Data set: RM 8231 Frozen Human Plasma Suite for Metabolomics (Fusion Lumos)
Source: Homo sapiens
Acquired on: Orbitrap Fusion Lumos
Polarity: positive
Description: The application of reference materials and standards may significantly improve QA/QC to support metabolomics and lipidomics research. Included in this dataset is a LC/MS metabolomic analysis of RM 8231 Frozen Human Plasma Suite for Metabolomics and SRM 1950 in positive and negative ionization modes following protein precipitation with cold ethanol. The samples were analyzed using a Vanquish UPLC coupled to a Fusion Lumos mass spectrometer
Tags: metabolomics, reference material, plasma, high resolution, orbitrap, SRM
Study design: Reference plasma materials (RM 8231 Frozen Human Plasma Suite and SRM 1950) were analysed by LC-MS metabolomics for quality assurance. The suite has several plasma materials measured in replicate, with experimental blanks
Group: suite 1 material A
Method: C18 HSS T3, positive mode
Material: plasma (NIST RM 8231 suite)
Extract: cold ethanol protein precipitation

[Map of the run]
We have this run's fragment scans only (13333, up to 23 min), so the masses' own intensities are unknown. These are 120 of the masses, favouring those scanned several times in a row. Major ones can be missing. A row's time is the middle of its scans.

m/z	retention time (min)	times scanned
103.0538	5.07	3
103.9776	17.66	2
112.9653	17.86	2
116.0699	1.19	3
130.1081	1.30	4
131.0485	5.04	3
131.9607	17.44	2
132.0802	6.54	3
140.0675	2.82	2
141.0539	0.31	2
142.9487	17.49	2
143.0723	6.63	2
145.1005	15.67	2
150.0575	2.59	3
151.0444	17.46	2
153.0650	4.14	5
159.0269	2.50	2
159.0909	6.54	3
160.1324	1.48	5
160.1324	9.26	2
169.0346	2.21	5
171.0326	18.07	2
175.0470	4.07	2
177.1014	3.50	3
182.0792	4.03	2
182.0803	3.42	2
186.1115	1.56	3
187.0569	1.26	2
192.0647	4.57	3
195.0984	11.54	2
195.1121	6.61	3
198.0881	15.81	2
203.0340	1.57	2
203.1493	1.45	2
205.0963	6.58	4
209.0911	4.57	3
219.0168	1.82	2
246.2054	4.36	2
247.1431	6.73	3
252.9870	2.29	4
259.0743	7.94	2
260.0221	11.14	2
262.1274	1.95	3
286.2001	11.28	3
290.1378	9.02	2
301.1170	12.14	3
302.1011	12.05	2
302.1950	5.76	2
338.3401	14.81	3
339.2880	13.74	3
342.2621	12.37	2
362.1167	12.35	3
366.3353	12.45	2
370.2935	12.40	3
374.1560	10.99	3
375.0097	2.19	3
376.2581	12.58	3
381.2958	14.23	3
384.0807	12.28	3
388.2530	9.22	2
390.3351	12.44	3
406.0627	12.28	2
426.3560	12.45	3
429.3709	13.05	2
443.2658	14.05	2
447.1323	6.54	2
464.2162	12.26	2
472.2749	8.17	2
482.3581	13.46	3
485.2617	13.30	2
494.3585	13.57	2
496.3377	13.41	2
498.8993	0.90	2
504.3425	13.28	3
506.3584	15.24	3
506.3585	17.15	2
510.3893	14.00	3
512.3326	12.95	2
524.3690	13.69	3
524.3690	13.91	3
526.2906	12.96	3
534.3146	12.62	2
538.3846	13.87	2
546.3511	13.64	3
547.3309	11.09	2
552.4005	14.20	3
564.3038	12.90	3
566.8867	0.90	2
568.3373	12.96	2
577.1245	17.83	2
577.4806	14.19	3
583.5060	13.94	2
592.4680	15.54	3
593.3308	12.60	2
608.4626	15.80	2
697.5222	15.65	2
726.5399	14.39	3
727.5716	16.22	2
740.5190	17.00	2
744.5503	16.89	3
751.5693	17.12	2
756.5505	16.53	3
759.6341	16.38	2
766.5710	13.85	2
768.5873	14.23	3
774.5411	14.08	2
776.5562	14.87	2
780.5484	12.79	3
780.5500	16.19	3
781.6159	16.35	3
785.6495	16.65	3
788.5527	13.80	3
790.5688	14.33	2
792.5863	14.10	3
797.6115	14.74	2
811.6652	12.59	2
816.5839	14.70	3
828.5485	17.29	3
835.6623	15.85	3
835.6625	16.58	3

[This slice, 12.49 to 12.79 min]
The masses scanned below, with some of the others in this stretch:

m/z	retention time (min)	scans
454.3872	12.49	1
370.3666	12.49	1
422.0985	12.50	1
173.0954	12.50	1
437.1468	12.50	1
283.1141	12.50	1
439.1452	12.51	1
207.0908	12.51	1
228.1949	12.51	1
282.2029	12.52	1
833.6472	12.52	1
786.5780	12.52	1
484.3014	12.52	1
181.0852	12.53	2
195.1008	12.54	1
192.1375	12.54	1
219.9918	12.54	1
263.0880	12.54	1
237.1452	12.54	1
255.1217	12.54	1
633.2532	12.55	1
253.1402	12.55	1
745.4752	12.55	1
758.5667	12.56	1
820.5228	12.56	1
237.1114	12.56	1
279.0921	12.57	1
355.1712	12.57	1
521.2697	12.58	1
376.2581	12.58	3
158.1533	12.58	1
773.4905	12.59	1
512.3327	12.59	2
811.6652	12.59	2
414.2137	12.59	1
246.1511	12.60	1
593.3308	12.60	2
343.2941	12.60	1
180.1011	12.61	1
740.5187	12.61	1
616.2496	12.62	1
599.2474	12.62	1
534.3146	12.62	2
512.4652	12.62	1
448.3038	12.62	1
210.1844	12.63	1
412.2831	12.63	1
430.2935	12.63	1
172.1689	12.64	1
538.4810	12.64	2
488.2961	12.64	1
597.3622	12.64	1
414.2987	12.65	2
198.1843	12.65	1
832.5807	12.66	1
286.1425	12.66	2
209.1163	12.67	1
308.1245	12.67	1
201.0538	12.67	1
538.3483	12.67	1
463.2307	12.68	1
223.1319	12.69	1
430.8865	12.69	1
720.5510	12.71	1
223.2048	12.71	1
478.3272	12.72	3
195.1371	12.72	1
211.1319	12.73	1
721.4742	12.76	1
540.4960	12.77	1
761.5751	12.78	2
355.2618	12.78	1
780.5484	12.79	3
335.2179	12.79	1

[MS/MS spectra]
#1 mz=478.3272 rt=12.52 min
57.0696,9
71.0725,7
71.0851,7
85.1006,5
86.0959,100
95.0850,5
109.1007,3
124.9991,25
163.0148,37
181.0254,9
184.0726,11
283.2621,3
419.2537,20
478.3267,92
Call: Tentatively the lipid LPC 16:0 (C24H50NO7P, [M+H-H2O]+). (p = 0.56).
Assigned peaks: 57.0696: C4H9+; 71.0851: C5H11+; 85.1006: C6H13+; 86.0959: C5H12N+; 95.0850: C7H11+; 124.9991: C2H6O4P+; 163.0148: C5H8O4P+; 181.0254: C5H10O5P+; 184.0726: C5H15NO4P+; 419.2537: C21H40O6P+; 478.3267: C24H49NO6P+ (precursor)

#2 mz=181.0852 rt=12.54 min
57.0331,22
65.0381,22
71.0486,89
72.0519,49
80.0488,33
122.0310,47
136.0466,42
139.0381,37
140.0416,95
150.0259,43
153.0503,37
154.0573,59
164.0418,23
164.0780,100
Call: Best ion formula, uncertain: C10H13O3+. A better scan would help confirm this. Some main peaks are unassigned, so the spectrum may be mixed.

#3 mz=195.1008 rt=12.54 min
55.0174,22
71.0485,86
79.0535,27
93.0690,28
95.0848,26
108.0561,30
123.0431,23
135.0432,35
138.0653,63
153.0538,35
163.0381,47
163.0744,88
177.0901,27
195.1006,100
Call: Ion formula C11H15O3+; adduct and structure open. Possibly formed in the source. (p = 1.00).
Assigned peaks: 55.0174: C3H3O+; 71.0485: C4H7O+; 79.0535: C6H7+; 93.0690: C7H9+; 95.0848: C7H11+; 108.0561: C7H8O+•; 123.0431: C7H7O2+; 135.0432: C8H7O2+; 153.0538: C8H9O3+; 163.0744: C10H11O2+; 177.0901: C11H13O2+; 195.1006: C11H15O3+ (precursor)

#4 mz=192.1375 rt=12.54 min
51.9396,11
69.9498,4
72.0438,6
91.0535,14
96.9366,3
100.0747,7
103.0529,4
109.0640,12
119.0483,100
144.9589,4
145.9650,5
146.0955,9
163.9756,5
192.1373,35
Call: Ion formula C12H18NO+; adduct and structure open. (p = 1.00).
Assigned peaks: 72.0438: C3H6NO+; 91.0535: C7H7+; 100.0747: C5H10NO+; 109.0640: C7H9O+; 119.0483: C8H7O+; 146.0955: C10H12N+; 192.1373: C12H18NO+ (precursor)

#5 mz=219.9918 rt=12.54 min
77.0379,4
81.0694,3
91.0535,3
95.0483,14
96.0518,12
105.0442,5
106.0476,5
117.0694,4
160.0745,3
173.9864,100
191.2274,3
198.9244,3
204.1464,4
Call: Ion C8H8Cl2NO2+, likely [M+H]+ of C8H7Cl2NO2; structure open. (p = 0.90).
Assigned peaks: 95.0483: C6H7O+; 173.9864: C7H6Cl2N+

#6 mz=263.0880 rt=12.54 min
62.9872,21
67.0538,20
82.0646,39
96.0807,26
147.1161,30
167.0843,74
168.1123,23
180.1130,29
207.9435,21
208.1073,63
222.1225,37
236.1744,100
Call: Ion formula C12H16NaO5+; adduct and structure open. A better scan would help confirm this. Some main peaks are unassigned, so the spectrum may be mixed.

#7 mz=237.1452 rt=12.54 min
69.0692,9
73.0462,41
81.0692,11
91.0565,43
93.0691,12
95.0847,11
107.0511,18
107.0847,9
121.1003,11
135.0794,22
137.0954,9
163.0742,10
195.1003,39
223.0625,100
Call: Likely siloxane background ion. (p = 0.95)

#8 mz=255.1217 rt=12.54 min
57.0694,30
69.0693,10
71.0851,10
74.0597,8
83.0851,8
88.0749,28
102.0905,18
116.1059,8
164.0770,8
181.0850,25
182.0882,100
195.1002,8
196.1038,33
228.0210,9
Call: Ion formula C13H19O5+; adduct and structure open. A better scan would help confirm this. Some main peaks are unassigned, so the spectrum may be mixed.

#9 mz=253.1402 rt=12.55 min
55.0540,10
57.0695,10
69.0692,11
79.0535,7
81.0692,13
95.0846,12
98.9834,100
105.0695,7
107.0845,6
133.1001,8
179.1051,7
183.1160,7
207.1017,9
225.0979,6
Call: Best ion formula, uncertain: C12H22NaO4+. This spectrum alone may not be enough to confirm it. (p = 0.79).
Assigned peaks: 55.0540: C4H7+; 57.0695: C4H9+; 69.0692: C5H9+; 79.0535: C6H7+; 81.0692: C6H9+; 95.0846: C7H11+; 105.0695: C8H9+; 107.0845: C8H11+; 133.1001: C10H13+; 179.1051: C11H15O2+

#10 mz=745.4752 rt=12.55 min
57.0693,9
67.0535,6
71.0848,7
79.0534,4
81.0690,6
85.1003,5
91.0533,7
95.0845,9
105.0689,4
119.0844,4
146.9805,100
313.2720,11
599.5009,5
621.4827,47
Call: Ion formula C41H71NaO8P+; adduct and structure open. This ion alone may not settle the call. (p = 0.94).
Assigned peaks: 57.0693: C4H9+; 67.0535: C5H7+; 71.0848: C5H11+; 79.0534: C6H7+; 81.0690: C6H9+; 85.1003: C6H13+; 91.0533: C7H7+; 95.0845: C7H11+; 105.0689: C8H9+; 119.0844: C9H11+; 146.9805: C2H5NaO4P+; 313.2720: C19H37O3+; 621.4827: C39H66NaO4+

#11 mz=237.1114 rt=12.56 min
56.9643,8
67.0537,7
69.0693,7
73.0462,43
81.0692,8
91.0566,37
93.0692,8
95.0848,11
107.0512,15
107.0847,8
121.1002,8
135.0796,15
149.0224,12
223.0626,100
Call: Best ion formula, uncertain: C13H17O4+. This spectrum alone may not be enough to confirm it. Some main peaks are unassigned, so the spectrum may be mixed.

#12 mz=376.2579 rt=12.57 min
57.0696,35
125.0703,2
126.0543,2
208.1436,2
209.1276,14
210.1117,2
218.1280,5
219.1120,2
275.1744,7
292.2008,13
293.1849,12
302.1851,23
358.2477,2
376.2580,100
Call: [M+H]+ of C21H33N3O3, probably CC(C)(C)C(=O)Nc1cc(NC(=O)C(C)(C)C)cc(NC(=O)C(C)(C)C)c1. (p = 0.75). Class: Benzene and substituted derivatives.
Structure candidates for C21H33N3O3 [M+H]+, most likely first: CC(C)(C)C(=O)Nc1cc(NC(=O)C(C)(C)C)cc(NC(=O)C(C)(C)C)c1: 75%; none of these: 25%
Assigned peaks: 57.0696: C4H9+; 125.0703: C6H9N2O+; 126.0543: C6H8NO2+; 208.1436: C11H18N3O+; 209.1276: C11H17N2O2+; 210.1117: C11H16NO3+; 218.1280: C12H16N3O+; 219.1120: C12H15N2O2+; 292.2008: C18H28O3+•; 302.1851: C19H26O3+•; 376.2580: C21H34N3O3+ (precursor)

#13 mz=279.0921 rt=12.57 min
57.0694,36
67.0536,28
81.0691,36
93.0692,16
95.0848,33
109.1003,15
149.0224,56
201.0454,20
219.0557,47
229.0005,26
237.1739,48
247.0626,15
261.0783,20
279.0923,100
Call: Best ion formula, uncertain: C18H16OP+. A better scan would help confirm this.

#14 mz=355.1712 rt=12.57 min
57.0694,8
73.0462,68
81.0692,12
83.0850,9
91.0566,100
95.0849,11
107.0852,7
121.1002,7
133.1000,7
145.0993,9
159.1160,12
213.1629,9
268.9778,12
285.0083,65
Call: Likely siloxane background ion. (p = 0.95)

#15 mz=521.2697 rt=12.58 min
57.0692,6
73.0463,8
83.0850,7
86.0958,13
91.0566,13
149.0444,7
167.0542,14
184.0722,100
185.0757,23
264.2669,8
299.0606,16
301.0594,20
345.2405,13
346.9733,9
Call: Small ions: 149.0444 C6H5N4O+, 86.0958 C5H12N+, 83.0850 C6H11+, 57.0692 C4H9+. Formula: undetermined. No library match.

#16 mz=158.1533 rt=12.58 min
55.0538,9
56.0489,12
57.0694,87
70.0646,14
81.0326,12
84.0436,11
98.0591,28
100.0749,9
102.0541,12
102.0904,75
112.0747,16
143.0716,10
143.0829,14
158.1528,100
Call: Ion C9H20NO+, likely [M+H]+ of C9H19NO; structure open. (p = 0.72).
Assigned peaks: 55.0538: C4H7+; 56.0489: C3H6N+; 57.0694: C4H9+; 70.0646: C4H8N+; 100.0749: C5H10NO+; 102.0904: C5H12NO+; 158.1528: C9H20NO+ (precursor)

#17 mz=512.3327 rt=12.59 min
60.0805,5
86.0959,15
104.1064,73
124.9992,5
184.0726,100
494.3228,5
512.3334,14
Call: Tentatively the lipid LPC 16:0;O (C24H50NO8P, [M+H]+). (p = 0.99).
Assigned peaks: 60.0805: C3H10N+; 86.0959: C5H12N+; 104.1064: C5H14NO+; 124.9992: C2H6O4P+; 184.0726: C5H15NO4P+; 512.3334: C24H51NO8P+ (precursor)

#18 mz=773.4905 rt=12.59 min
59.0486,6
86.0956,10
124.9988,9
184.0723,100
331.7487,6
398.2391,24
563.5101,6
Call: Appears at about the same time as scan 12, and together they fit one molecule, C21H33N3O3, as [M+H]+ there and [2M+Na]+ here. Going by this scan only: Small ions: 86.0956 C5H12N+, 59.0486 C3H7O+. Formula: undetermined. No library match.

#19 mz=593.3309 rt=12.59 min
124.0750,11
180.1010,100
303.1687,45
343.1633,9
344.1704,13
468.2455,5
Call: [M+H]+ of C33H44N4O6, probably Urobilinogen, CCC1=C(C)C(Cc2[nH]c(Cc3[nH]c(CC4NC(=O)C(C)=C4CC)c(C)c3CCC(=O)O)c(CCC(=O)O)c2C)NC1=O. (p = 0.70).
Structure candidates for C33H44N4O6 [M+H]+, most likely first: Urobilinogen, CCC1=C(C)C(Cc2[nH]c(Cc3[nH]c(CC4NC(=O)C(C)=C4CC)c(C)c3CCC(=O)O)c(CCC(=O)O)c2C)NC1=O: 70%; CCC1=C(C)C(Cc2[nH]c(Cc3[nH]c(CC4NC(=O)C(CC)=C4C)c(C)c3CCC(=O)O)c(CCC(=O)O)c2C)NC1=O: 6%; none of these: 24%
Assigned peaks: 124.0750: C7H10NO+; 180.1010: C10H14NO2+; 303.1687: C17H23N2O3+; 343.1633: C19H23N2O4+; 344.1704: C19H24N2O4+•; 468.2455: C26H34N3O5+

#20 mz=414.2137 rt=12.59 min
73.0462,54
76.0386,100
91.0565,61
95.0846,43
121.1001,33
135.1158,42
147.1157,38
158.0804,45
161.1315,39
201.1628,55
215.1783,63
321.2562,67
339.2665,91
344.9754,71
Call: Appears at about the same time as scan 12, and the two masses fit one molecule, C21H33N3O3, as [M+H]+ there and [M+K]+ here. The ion is then C21H33KN3O3+.
Assigned peaks: 76.0386: C2H6NO2+; 95.0846: C7H11+; 121.1001: C9H13+; 135.1158: C10H15+; 147.1157: C11H15+; 158.0804: C7H12NO3+; 161.1315: C12H17+; 201.1628: C15H21+; 215.1783: C16H23+

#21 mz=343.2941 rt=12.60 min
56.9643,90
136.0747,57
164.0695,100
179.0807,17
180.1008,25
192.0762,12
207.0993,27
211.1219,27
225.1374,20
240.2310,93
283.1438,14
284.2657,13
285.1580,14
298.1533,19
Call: Ion formula C19H39N2O3+; adduct and structure open. A better scan would help confirm this.

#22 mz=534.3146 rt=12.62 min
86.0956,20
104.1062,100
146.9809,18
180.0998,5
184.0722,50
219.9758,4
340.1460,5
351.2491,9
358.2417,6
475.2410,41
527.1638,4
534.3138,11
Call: Elutes with scan 17, and together they fit one molecule, C24H50NO8P, as [M+H]+ there and [M+Na]+ here. Tentatively the lipid LPC 16:0;O (C24H50NO8P, [M+Na]+). (p = 0.96).
Assigned peaks: 86.0956: C5H12N+; 104.1062: C5H14NO+; 146.9809: C2H5NaO4P+; 180.0998: C10H14NO2+; 340.1460: C11H28NNaO7P+; 475.2410: C21H41NaO8P+; 534.3138: C24H50NNaO8P+ (precursor)

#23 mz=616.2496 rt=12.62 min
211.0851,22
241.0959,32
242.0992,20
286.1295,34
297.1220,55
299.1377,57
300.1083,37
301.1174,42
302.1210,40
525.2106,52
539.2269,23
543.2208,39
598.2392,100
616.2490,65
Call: Best formula C28H34FN7O8 as [M+H]+; not identified further.
Assigned peaks: 286.1295: C11H17FN5O3+; 300.1083: C11H15FN5O4+; 302.1210: C13H20NO7+; 525.2106: C27H30FN4O6+; 543.2208: C27H32FN4O7+; 598.2392: C28H33FN7O7+; 616.2490: C28H35FN7O8+ (precursor)

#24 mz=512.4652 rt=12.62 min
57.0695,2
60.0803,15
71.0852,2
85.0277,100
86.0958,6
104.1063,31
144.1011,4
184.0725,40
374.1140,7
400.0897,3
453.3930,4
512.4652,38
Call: Lipid: CAR 24:0 (C31H61NO4, [M+H]+).
Assigned peaks: 60.0803: C3H10N+; 85.0277: C4H5O2+; 86.0958: C5H12N+; 104.1063: C5H14NO+; 512.4652: C31H62NO4+ (precursor)

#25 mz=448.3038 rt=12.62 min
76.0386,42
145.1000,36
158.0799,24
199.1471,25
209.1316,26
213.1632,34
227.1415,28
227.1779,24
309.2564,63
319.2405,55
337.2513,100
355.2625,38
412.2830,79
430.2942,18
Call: Tentatively glycocholic acid, CC(CCC(=O)NCC(=O)O)C1CCC2C3C(O)CC4CC(O)CCC4(C)C3CC(O)C12C (C26H43NO6, [M+H-H2O]+). (p = 0.60). Class: Steroids and steroid derivatives.
Structure candidates for C26H43NO6 [M+H-H2O]+, most likely first: glycocholic acid, CC(CCC(=O)NCC(=O)O)C1CCC2C3C(O)CC4CC(O)CCC4(C)C3CC(O)C12C: 60%; CC(CCC(=O)NCC(=O)O)C1CCC2C3(O)CCC4CC(O)CCC4(C)C3CC(O)C12C: 5%; none of these: 35%
Assigned peaks: 76.0386: C2H6NO2+; 145.1000: C11H13+; 158.0799: C7H12NO3+; 199.1471: C15H19+; 209.1316: C16H17+; 227.1415: C16H19O+; 227.1779: C17H23+; 319.2405: C24H31+

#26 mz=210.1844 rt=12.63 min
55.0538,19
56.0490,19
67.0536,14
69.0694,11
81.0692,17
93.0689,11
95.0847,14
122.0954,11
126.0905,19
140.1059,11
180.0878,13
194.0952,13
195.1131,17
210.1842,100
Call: Ion formula C13H24NO+; adduct and structure open. (p = 0.98).
Assigned peaks: 55.0538: C4H7+; 56.0490: C3H6N+; 67.0536: C5H7+; 69.0694: C5H9+; 81.0692: C6H9+; 93.0689: C7H9+; 95.0847: C7H11+; 122.0954: C8H12N+; 126.0905: C7H12NO+; 140.1059: C8H14NO+; 210.1842: C13H24NO+ (precursor)

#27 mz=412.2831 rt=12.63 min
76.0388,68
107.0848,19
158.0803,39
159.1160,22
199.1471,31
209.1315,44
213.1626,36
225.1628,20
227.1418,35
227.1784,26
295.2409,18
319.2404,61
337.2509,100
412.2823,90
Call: Ion formula C26H38NO3+; adduct and structure open. (p = 0.99). Class: Steroids and steroid derivatives.
Assigned peaks: 76.0388: C2H6NO2+; 107.0848: C8H11+; 158.0803: C7H12NO3+; 159.1160: C12H15+; 199.1471: C15H19+; 209.1315: C16H17+; 213.1626: C16H21+; 225.1628: C17H21+; 227.1418: C16H19O+; 227.1784: C17H23+; 319.2404: C24H31+; 337.2509: C24H33O+; 412.2823: C26H38NO3+ (precursor)

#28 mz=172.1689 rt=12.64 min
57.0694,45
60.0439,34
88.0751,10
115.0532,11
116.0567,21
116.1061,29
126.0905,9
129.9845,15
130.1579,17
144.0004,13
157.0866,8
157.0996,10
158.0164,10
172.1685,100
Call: Ion C10H22NO+, likely [M+H]+ of C10H21NO; structure open. (p = 0.91).
Assigned peaks: 57.0694: C4H9+; 60.0439: C2H6NO+; 88.0751: C4H10NO+; 116.1061: C6H14NO+; 130.1579: C8H20N+; 172.1685: C10H22NO+ (precursor)

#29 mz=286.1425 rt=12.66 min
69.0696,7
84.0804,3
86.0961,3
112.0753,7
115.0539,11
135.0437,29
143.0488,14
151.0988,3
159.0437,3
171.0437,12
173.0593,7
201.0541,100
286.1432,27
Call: Ion formula C17H20NO3+; adduct and structure open. (p = 1.00).
Assigned peaks: 69.0696: C5H9+; 112.0753: C6H10NO+; 115.0539: C9H7+; 135.0437: C8H7O2+; 143.0488: C10H7O+; 171.0437: C11H7O2+; 173.0593: C11H9O2+; 201.0541: C12H9O3+; 286.1432: C17H20NO3+ (precursor)

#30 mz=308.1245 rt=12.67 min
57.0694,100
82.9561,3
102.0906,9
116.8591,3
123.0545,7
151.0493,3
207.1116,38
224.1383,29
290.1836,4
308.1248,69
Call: [M+Na]+ of C17H19NO3, probably Piperine, O=C(C=CC=Cc1ccc2c(c1)OCO2)N1CCCCC1. (p = 0.80).
Structure candidates for C17H19NO3 [M+Na]+, most likely first: Piperine, O=C(C=CC=Cc1ccc2c(c1)OCO2)N1CCCCC1: 80%; none of these: 20%
Assigned peaks: 57.0694: C4H9+; 102.0906: C5H12NO+; 224.1383: C14H19NNa+; 308.1248: C17H19NNaO3+ (precursor)

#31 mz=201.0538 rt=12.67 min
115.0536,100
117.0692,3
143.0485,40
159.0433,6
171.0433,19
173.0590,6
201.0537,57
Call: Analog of 1-hydroxy-2-naphthoic acid (O=C(O)c1ccc2ccccc2c1O); mass difference +12.0000, +C. 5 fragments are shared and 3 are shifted. So [M+H]+ of C12H8O3. Treat the relationship as a lead only.
Assigned peaks: 115.0536: C9H7+; 117.0692: C9H9+; 143.0485: C10H7O+; 171.0433: C11H7O2+; 173.0590: C11H9O2+; 201.0537: C12H9O3+ (precursor)

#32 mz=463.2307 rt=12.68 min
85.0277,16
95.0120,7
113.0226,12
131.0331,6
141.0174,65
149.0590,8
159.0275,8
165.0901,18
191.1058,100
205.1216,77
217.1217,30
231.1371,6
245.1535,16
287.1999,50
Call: Ion formula C25H35O8+; adduct and structure open. (p = 0.98).
Assigned peaks: 85.0277: C4H5O2+; 95.0120: C5H3O2+; 113.0226: C5H5O3+; 131.0331: C5H7O4+; 141.0174: C6H5O4+; 149.0590: C9H9O2+; 159.0275: C6H7O5+; 165.0901: C10H13O2+; 191.1058: C12H15O2+; 205.1216: C13H17O2+; 231.1371: C15H19O2+

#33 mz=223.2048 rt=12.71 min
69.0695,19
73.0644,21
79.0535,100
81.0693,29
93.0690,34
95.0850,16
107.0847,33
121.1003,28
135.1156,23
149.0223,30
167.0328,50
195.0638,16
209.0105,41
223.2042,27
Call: Ion C15H27O+, likely [M+H]+ of C15H26O; structure open. (p = 0.95).
Structure candidates for C15H26O [M+H]+, most likely first: nerolidol, C=CC(C)(O)CCC=C(C)CCC=C(C)C: 10%; Bisabolol, CC(C)=CCCC(C)(O)C1CC=C(C)CC1: 6%; none of these: 84%
Assigned peaks: 69.0695: C5H9+; 73.0644: C4H9O+; 79.0535: C6H7+; 81.0693: C6H9+; 93.0690: C7H9+; 95.0850: C7H11+; 107.0847: C8H11+; 121.1003: C9H13+; 135.1156: C10H15+; 223.2042: C15H27O+ (precursor)

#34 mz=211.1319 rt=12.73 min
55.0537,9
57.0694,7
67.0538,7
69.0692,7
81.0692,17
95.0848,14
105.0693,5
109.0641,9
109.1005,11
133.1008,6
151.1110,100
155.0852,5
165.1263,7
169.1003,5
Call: Ion formula C12H19O3+; adduct and structure open. (p = 1.00).
Assigned peaks: 55.0537: C4H7+; 57.0694: C4H9+; 67.0538: C5H7+; 69.0692: C5H9+; 81.0692: C6H9+; 95.0848: C7H11+; 105.0693: C8H9+; 109.0641: C7H9O+; 109.1005: C8H13+; 133.1008: C10H13+; 151.1110: C10H15O+; 165.1263: C11H17O+

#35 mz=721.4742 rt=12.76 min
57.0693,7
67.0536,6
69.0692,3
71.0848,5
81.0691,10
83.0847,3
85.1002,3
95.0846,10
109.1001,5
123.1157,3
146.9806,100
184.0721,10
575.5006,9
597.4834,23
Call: Ion formula C39H71NaO8P+; adduct and structure open. This ion alone may not settle the call. (p = 0.92).
Assigned peaks: 57.0693: C4H9+; 67.0536: C5H7+; 71.0848: C5H11+; 81.0691: C6H9+; 95.0846: C7H11+; 109.1001: C8H13+; 146.9806: C2H5NaO4P+; 575.5006: C37H67O4+

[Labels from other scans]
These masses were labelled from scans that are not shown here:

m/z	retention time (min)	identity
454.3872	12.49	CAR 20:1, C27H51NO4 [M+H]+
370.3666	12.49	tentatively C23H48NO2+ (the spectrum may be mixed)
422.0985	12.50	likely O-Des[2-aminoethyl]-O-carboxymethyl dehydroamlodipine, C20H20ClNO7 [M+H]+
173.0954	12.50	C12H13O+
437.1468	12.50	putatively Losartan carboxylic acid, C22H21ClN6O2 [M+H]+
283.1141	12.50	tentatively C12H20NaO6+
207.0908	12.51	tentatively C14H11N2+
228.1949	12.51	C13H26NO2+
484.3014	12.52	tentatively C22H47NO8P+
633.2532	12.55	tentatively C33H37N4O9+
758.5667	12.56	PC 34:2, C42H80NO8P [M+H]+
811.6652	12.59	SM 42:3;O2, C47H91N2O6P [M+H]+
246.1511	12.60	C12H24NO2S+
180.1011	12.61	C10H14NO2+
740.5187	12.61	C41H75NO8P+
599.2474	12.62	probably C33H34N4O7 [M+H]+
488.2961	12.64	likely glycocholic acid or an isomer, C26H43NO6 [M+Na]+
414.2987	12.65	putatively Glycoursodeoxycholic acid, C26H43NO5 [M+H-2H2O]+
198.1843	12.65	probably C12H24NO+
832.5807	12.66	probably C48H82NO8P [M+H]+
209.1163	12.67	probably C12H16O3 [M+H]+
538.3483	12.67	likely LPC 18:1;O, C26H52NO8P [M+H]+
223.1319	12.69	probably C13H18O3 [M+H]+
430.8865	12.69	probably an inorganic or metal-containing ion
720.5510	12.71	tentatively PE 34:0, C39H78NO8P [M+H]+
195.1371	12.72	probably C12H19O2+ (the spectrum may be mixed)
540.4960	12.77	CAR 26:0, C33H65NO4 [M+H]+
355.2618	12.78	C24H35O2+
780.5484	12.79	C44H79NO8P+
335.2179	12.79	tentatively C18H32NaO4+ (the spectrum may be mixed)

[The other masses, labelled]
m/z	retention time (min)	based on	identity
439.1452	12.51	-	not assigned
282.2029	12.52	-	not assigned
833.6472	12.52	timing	probably [M+Na]+ of the molecule that gives 811.6652 (SM 42:3;O2)
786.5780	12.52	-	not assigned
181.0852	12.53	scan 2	tentatively C10H13O3+ (the spectrum may be mixed)
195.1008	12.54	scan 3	C11H15O3+
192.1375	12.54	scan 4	C12H18NO+
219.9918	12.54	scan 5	probably C8H7Cl2NO2 [M+H]+
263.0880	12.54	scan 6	probably C12H16NaO5+ (the spectrum may be mixed)
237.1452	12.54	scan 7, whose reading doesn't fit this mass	not assigned
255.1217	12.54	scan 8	probably C13H19O5+ (the spectrum may be mixed)
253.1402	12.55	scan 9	tentatively C12H22NaO4+
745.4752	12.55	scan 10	probably C41H71NaO8P+
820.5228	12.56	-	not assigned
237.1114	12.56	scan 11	tentatively C13H17O4+ (the spectrum may be mixed)
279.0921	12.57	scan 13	tentatively C18H16OP+
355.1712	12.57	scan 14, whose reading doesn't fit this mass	not assigned
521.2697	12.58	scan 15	not assigned
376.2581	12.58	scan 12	likely CC(C)(C)C(=O)Nc1cc(NC(=O)C(C)(C)C)cc(NC(=O)C(C)(C)C)c1, C21H33N3O3 [M+H]+, usually a lab contaminant
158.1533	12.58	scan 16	probably C9H19NO [M+H]+
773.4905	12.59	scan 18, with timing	probably [2M+Na]+ of the molecule that gives 376.2581 (C21H33N3O3), usually a lab contaminant
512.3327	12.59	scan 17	tentatively LPC 16:0;O, C24H50NO8P [M+H]+
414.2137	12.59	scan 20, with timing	probably [M+K]+ of the molecule that gives 376.2581 (C21H33N3O3), usually a lab contaminant
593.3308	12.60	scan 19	likely Urobilinogen, C33H44N4O6 [M+H]+
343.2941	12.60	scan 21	probably C19H39N2O3+
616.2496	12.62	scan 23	probably C28H34FN7O8 [M+H]+
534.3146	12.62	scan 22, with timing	probably [M+Na]+ of the molecule that gives 512.3327 (tentatively LPC 16:0;O)
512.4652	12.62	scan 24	CAR 24:0, C31H61NO4 [M+H]+
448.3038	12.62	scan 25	tentatively glycocholic acid, C26H43NO6 [M+H-H2O]+
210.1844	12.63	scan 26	C13H24NO+
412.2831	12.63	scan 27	C26H38NO3+
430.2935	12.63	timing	probably [M+H-2H2O]+ of the molecule that gives 448.3038 (tentatively glycocholic acid)
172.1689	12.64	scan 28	probably C10H21NO [M+H]+
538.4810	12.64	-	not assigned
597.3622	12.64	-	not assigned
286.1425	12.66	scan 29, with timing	probably [M+H]+ of the molecule that gives 308.1245 (likely Piperine)
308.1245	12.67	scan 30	likely Piperine, C17H19NO3 [M+Na]+
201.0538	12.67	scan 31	probably C12H8O3 [M+H]+
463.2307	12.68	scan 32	C25H35O8+
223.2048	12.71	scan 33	probably C15H26O [M+H]+
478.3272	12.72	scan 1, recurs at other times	tentatively LPC 16:0, C24H50NO7P [M+H-H2O]+ (perhaps background, or a peak's tail)
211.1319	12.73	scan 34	C12H19O3+
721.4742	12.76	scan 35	probably C39H71NaO8P+
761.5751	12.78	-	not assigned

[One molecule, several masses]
- At 12.58 min, 3 masses probably come from one molecule, likely CC(C)(C)C(=O)Nc1cc(NC(=O)C(C)(C)C)cc(NC(=O)C(C)(C)C)c1 (C21H33N3O3), usually a lab contaminant: 376.2581 [M+H]+, 414.2137 [M+K]+ and 773.4905 [2M+Na]+.
- At 12.59 min, 2 masses probably come from one molecule, tentatively LPC 16:0;O (C24H50NO8P): 512.3327 [M+H]+ and 534.3146 [M+Na]+.
- At 12.59 min, 2 masses probably come from one molecule, SM 42:3;O2 (C47H91N2O6P): 811.6652 [M+H]+ and 833.6472 [M+Na]+.
- At 12.62 min, 2 masses probably come from one molecule, tentatively glycocholic acid (C26H43NO6): 448.3038 [M+H-H2O]+ and 430.2935 [M+H-2H2O]+.
- At 12.67 min, 2 masses probably come from one molecule, likely Piperine (C17H19NO3): 308.1245 [M+Na]+ and 286.1425 [M+H]+.